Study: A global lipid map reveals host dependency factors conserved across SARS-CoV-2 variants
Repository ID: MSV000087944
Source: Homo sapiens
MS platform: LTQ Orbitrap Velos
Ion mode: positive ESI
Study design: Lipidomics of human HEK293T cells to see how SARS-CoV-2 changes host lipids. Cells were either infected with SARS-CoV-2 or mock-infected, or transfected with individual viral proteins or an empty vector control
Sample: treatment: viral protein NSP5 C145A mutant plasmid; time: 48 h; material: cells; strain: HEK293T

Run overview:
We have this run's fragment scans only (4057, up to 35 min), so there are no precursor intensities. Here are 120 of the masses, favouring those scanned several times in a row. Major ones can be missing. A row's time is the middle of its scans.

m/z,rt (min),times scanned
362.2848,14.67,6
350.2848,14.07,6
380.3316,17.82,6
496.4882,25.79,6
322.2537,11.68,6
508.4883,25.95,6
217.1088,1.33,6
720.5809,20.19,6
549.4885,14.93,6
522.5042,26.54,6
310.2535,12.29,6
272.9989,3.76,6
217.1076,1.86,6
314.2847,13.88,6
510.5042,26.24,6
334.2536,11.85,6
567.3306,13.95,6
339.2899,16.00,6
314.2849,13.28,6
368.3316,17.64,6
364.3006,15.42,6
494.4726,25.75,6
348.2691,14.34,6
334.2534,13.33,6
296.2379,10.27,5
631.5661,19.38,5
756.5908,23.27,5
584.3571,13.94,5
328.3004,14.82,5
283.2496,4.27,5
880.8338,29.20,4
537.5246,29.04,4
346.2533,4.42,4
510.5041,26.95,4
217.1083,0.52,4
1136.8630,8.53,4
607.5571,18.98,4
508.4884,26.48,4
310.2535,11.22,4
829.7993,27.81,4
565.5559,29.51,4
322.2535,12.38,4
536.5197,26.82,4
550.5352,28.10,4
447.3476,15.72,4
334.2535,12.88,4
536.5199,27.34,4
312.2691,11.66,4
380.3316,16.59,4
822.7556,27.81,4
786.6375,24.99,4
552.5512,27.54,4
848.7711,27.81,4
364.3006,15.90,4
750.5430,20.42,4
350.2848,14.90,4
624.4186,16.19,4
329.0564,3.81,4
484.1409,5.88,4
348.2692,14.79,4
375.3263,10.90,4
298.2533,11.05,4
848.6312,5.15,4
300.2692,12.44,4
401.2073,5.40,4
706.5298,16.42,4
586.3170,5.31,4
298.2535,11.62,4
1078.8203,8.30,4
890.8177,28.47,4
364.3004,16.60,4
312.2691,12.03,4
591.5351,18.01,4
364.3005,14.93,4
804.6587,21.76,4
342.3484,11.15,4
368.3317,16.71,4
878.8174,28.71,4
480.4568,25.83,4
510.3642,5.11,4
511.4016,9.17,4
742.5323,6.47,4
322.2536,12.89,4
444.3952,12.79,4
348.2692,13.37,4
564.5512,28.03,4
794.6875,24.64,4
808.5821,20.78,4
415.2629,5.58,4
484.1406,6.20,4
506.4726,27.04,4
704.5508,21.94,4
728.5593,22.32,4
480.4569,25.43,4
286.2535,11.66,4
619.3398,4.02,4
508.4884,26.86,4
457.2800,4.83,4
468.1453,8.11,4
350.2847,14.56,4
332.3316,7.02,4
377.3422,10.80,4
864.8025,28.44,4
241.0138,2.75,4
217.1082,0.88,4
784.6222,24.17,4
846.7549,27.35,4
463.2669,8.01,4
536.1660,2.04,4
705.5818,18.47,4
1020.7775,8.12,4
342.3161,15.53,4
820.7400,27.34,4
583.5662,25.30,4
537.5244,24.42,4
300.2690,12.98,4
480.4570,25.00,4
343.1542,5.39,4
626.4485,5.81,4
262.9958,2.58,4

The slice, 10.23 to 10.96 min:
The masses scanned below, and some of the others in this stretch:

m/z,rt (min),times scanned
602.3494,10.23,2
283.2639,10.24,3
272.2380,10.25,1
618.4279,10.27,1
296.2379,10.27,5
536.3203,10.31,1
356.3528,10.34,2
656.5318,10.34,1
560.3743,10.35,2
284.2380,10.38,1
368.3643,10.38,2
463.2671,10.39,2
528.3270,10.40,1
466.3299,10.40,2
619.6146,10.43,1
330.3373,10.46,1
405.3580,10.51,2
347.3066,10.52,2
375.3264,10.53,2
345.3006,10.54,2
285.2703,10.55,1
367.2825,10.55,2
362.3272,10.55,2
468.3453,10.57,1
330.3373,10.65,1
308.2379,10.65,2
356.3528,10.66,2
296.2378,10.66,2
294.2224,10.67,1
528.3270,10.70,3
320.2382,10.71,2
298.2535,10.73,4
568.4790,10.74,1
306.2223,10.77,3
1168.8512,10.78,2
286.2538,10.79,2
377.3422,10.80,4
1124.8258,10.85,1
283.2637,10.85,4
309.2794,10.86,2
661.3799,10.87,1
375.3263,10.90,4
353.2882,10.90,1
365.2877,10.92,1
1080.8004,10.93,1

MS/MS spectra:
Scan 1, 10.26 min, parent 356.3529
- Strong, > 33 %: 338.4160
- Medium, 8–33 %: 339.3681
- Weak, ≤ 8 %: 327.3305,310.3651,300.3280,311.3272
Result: Composition C22H46NO2+; not identified further. Some main peaks are unassigned, so the spectrum may be mixed.

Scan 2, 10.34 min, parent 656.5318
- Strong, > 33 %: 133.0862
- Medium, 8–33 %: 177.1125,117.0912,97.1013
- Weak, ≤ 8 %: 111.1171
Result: Tentatively CCCCCCCCCCCCCCCCOCCOCCOCCOCCOCCOCCOCCOCCOCCO or a related isomer (C34H70O10, [M+NH4]+).
Assigned peaks: m/z 97.1013 C7H13+; m/z 111.1171 C8H15+; m/z 117.0912 C6H13O2+

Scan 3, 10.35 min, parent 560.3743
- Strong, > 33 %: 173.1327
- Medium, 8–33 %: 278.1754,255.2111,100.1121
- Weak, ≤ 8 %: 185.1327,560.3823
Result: Formula candidates: C36H50NO4+ 0.83. Assuming C36H50NO4+: assigned ions: 278.1754 C16H24NO3+, 255.2111 C19H27+, 185.1327 C14H17+, 173.1327 C13H17+, 100.1121 C6H14N+.

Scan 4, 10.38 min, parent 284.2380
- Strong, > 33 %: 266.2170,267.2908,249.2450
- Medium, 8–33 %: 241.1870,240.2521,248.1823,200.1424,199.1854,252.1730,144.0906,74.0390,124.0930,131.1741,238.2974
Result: Best ion formula, uncertain: C20H30N+. This scan alone may not settle the call. Some main peaks are unassigned, so the spectrum may be mixed.

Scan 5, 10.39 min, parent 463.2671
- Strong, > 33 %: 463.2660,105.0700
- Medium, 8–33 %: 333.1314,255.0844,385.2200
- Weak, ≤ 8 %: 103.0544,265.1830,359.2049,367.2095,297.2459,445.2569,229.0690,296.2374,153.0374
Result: Precursor loses C6H6 to 385.2200. Low-mass fragments fit 105.0700 C8H9+, 103.0544 C8H7+.

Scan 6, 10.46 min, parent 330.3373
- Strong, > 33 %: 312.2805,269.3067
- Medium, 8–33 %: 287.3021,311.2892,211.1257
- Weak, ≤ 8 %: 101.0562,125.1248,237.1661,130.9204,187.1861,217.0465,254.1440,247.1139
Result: Best ion formula, uncertain: C20H44NO2+. Some main peaks are unassigned, so the spectrum may be mixed.

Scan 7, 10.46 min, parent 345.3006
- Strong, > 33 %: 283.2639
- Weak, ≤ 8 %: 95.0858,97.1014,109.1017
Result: Likely 2-(2-hydroxyethoxy)ethyl hexadecanoate, CCCCCCCCCCCCCCCC(=O)OCCOCCO or a close isomer (C20H40O4, [M+H]+).
Assigned peaks: m/z 95.0858 C7H11+; m/z 97.1014 C7H13+; m/z 109.1017 C8H13+; m/z 283.2639 C18H35O2+ loss of C2H6O2

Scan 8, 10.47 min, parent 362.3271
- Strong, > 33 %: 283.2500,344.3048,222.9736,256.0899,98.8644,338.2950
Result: Best ion formula, uncertain: C20H44NO4+. This scan alone may not settle the call.

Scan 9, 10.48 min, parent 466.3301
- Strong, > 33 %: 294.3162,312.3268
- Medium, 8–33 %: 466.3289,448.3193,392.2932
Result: C23H49NO6P+; most likely C23H48NO6P as [M+H]+. No structure assigned.
Assigned peaks: m/z 294.3162 C20H40N+ loss of C3H9O6P; m/z 312.3268 C20H42NO+ loss of C3H7O5P; m/z 392.2932 C20H43NO4P+ loss of C3H6O2; m/z 448.3193 C23H47NO5P+ loss of H2O; m/z 466.3289 C23H49NO6P+ precursor

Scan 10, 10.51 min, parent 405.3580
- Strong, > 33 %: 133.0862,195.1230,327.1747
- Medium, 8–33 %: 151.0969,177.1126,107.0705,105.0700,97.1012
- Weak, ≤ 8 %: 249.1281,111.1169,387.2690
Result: C23H49O5+; most likely C23H48O5 as [M+H]+. No structure assigned.
Assigned peaks: m/z 97.1012 C7H13+; m/z 105.0700 C8H9+; m/z 107.0705 C4H11O3+; m/z 111.1169 C8H15+; m/z 151.0969 C6H15O4+; m/z 195.1230 C8H19O5+

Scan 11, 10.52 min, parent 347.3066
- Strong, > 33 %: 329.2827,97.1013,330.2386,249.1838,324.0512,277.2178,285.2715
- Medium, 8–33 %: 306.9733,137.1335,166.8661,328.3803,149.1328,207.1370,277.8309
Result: Low-mass fragments fit 149.1328 C11H17+, 97.1013 C7H13+.

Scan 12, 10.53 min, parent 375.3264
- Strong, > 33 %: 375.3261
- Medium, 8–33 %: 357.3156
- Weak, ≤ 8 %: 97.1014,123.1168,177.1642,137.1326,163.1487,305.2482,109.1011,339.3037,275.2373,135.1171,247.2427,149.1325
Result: Composition C25H43O2+; not identified further.
Assigned peaks: m/z 97.1014 C7H13+; m/z 109.1011 C8H13+; m/z 123.1168 C9H15+; m/z 135.1171 C10H15+; m/z 137.1326 C10H17+; m/z 149.1325 C11H17+; m/z 163.1487 C12H19+; m/z 177.1642 C13H21+ loss of C12H22O2; m/z 247.2427 C18H31+ loss of C7H12O2; m/z 275.2373 C19H31O+ loss of C6H12O; m/z 305.2482 C20H33O2+ loss of C5H10; m/z 339.3037 C25H39+ loss of 2 H2O; m/z 357.3156 C25H41O+ loss of H2O; m/z 375.3261 C25H43O2+ precursor

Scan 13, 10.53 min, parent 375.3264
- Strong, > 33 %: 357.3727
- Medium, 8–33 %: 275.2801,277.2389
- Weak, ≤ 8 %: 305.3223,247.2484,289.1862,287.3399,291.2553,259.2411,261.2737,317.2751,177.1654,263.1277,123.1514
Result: Composition C25H43O2+; not identified further. This scan alone may not settle the call. Some main peaks are unassigned, so the spectrum may be mixed.

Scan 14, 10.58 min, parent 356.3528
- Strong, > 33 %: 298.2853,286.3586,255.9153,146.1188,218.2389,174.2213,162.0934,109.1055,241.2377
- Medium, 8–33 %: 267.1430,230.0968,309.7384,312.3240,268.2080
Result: Best ion formula, uncertain: C22H46NO2+. Some main peaks are unassigned, so the spectrum may be mixed.

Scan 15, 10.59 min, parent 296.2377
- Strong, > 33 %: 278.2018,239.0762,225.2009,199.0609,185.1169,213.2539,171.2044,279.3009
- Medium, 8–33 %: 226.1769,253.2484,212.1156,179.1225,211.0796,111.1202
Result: Best ion formula, uncertain: C21H30N+. This scan alone may not settle the call. Some main peaks are unassigned, so the spectrum may be mixed.

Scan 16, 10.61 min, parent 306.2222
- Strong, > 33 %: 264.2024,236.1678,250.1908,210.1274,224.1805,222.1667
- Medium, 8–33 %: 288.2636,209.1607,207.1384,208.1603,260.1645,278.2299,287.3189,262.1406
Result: Best ion formula, uncertain: C22H28N+. This scan alone may not settle the call. Some main peaks are unassigned, so the spectrum may be mixed.

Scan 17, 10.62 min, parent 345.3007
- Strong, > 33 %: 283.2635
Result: Composition C20H41O4+; not identified further. This scan alone may not settle the call.
Candidates for C20H40O4 [M+H]+, with the chance of each: 2-(2-hydroxyethoxy)ethyl hexadecanoate, CCCCCCCCCCCCCCCC(=O)OCCOCCO (25%); 14-(1-hydroxyethoxy)-3,3,14-trimethylpentadecanoic acid, CC(O)OC(C)(C)CCCCCCCCCCC(C)(C)CC(=O)O (4%); not listed (71%)
Assigned peaks: m/z 283.2635 C18H35O2+ loss of C2H6O2

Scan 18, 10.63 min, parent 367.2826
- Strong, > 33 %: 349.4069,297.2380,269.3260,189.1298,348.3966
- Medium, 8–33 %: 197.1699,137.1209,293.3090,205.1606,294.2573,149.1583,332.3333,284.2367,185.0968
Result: Appears at about the same time as scan 7, and together they fit one molecule, C20H40O4, as [M+H]+ there and [M+Na]+ here. The ion is then C20H40NaO4+.

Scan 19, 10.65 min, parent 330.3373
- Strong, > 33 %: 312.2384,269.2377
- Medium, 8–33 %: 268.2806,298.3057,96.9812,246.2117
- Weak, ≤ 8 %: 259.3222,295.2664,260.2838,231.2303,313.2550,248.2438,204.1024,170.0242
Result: Best ion formula, uncertain: C20H44NO2+. Some main peaks are unassigned, so the spectrum may be mixed.

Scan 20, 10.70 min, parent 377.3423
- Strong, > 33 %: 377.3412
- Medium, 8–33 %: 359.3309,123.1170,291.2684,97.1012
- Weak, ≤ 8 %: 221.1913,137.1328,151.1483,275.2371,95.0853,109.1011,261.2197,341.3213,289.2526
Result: Composition C25H45O2+; not identified further.
Assigned peaks: m/z 95.0853 C7H11+; m/z 97.1012 C7H13+; m/z 109.1011 C8H13+; m/z 123.1170 C9H15+; m/z 137.1328 C10H17+; m/z 151.1483 C11H19+; m/z 221.1913 C15H25O+ loss of C10H20O; m/z 275.2371 C19H31O+ loss of C6H14O; m/z 289.2526 C20H33O+ loss of C5H12O; m/z 291.2684 C20H35O+ loss of C5H10O; m/z 341.3213 C25H41+ loss of 2 H2O; m/z 359.3309 C25H43O+ loss of H2O; m/z 377.3412 C25H45O2+ precursor

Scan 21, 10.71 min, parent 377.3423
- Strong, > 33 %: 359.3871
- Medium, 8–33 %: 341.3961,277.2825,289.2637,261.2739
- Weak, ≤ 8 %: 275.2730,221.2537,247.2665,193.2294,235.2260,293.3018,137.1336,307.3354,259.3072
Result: Composition C25H45O2+; not identified further. This scan alone may not settle the call. Some main peaks are unassigned, so the spectrum may be mixed.

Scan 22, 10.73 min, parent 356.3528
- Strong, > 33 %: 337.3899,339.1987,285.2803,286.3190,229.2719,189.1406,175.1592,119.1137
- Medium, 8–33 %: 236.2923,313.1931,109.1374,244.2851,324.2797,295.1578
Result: Best ion formula, uncertain: C22H46NO2+. Some main peaks are unassigned, so the spectrum may be mixed.

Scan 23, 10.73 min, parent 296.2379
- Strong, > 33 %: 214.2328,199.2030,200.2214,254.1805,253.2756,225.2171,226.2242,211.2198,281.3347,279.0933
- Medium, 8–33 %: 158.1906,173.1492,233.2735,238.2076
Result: Low-mass fragments fit 158.1906 C10H24N+.

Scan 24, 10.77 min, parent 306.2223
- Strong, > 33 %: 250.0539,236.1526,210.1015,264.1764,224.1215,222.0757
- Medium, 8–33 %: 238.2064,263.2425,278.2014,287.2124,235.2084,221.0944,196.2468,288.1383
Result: Best ion formula, uncertain: C22H28N+. This scan alone may not settle the call. Some main peaks are unassigned, so the spectrum may be mixed.

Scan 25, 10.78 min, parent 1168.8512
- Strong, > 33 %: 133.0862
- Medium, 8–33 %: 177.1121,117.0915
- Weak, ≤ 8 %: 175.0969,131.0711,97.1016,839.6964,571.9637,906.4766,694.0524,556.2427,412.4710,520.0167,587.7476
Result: Low-mass fragments fit 133.0862 C6H13O3+, 131.0711 C6H11O3+, 117.0915 C6H13O2+, 97.1016 C7H13+.

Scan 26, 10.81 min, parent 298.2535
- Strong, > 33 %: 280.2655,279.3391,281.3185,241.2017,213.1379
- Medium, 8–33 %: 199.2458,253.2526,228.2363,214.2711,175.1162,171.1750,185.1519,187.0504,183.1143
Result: Not annotated.

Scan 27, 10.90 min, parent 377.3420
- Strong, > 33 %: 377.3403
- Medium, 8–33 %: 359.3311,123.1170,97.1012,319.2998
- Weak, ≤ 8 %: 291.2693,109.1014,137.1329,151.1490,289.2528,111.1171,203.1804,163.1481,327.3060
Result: Composition C25H45O2+; not identified further.
Assigned peaks: m/z 97.1012 C7H13+; m/z 109.1014 C8H13+; m/z 111.1171 C8H15+; m/z 123.1170 C9H15+; m/z 137.1329 C10H17+; m/z 151.1490 C11H19+; m/z 163.1481 C12H19+; m/z 203.1804 C15H23+ loss of C10H22O2; m/z 289.2528 C20H33O+ loss of C5H12O; m/z 291.2693 C20H35O+ loss of C5H10O; m/z 319.2998 C22H39O+ loss of C3H6O; m/z 327.3060 C24H39+; m/z 359.3311 C25H43O+ loss of H2O; m/z 377.3403 C25H45O2+ precursor

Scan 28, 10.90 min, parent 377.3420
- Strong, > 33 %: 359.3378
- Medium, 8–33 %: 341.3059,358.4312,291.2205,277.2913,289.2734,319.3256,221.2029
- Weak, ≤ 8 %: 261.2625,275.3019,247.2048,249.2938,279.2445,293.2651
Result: Composition C25H45O2+; not identified further. This scan alone may not settle the call. Some main peaks are unassigned, so the spectrum may be mixed.

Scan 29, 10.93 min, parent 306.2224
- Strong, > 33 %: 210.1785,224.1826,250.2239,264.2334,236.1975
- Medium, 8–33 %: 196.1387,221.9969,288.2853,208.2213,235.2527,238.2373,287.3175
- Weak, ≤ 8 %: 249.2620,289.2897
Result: Composition C22H28N+; not identified further. This scan alone may not settle the call. Some main peaks are unassigned, so the spectrum may be mixed.

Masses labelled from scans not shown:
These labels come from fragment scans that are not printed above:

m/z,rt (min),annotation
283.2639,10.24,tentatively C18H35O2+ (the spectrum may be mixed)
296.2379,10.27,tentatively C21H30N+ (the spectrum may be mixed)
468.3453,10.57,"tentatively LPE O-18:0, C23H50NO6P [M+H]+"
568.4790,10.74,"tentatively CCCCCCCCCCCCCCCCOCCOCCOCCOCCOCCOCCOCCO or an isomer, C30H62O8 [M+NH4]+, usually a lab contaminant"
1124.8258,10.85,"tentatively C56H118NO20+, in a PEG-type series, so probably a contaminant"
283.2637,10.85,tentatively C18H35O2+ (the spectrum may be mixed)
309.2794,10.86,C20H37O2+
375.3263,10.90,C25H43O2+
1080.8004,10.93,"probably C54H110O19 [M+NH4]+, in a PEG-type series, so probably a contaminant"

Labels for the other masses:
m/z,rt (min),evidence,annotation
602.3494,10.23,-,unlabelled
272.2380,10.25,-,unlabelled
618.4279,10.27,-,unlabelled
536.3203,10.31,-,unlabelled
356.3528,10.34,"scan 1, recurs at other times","probably C22H46NO2+ (the spectrum may be mixed) (perhaps background, or a peak's tail)"
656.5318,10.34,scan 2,"tentatively CCCCCCCCCCCCCCCCOCCOCCOCCOCCOCCOCCOCCOCCOCCO or an isomer, C34H70O10 [M+NH4]+, usually a lab contaminant"
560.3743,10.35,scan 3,unlabelled
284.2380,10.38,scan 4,tentatively C20H30N+ (the spectrum may be mixed)
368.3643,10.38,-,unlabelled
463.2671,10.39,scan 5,unlabelled
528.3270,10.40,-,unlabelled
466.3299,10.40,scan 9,probably C23H48NO6P [M+H]+
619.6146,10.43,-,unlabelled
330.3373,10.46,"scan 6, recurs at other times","tentatively C20H44NO2+ (the spectrum may be mixed) (perhaps background, or a peak's tail)"
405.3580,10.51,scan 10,probably C23H48O5 [M+H]+
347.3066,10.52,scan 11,unlabelled
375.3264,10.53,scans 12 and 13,C25H43O2+
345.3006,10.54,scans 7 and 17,"likely 2-(2-hydroxyethoxy)ethyl hexadecanoate or an isomer, C20H40O4 [M+H]+, usually a lab contaminant"
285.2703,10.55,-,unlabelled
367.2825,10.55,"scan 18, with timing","probably [M+Na]+ of the molecule that gives 345.3006 (likely 2-(2-hydroxyethoxy)ethyl hexadecanoate or an isomer), usually a lab contaminant"
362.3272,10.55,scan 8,tentatively C20H44NO4+
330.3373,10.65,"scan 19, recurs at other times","tentatively C20H44NO2+ (the spectrum may be mixed) (perhaps background, or a peak's tail)"
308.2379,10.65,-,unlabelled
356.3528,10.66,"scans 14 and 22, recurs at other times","tentatively C22H46NO2+ (the spectrum may be mixed) (perhaps background, or a peak's tail)"
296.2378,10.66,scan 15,tentatively C21H30N+ (the spectrum may be mixed)
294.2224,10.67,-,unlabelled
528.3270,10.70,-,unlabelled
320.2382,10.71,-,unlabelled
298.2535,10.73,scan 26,unlabelled
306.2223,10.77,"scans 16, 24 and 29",tentatively C22H28N+ (the spectrum may be mixed)
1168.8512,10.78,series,"probably a PEG-type polymer or detergent, in a series with steps of C2H4O"
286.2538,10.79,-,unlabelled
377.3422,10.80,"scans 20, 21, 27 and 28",C25H45O2+
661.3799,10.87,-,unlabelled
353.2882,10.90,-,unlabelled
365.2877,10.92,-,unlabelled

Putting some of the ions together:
- At 10.54 min, 2 masses probably come from one molecule, likely 2-(2-hydroxyethoxy)ethyl hexadecanoate or an isomer (C20H40O4), usually a lab contaminant: 345.3006 [M+H]+ and 367.2825 [M+Na]+.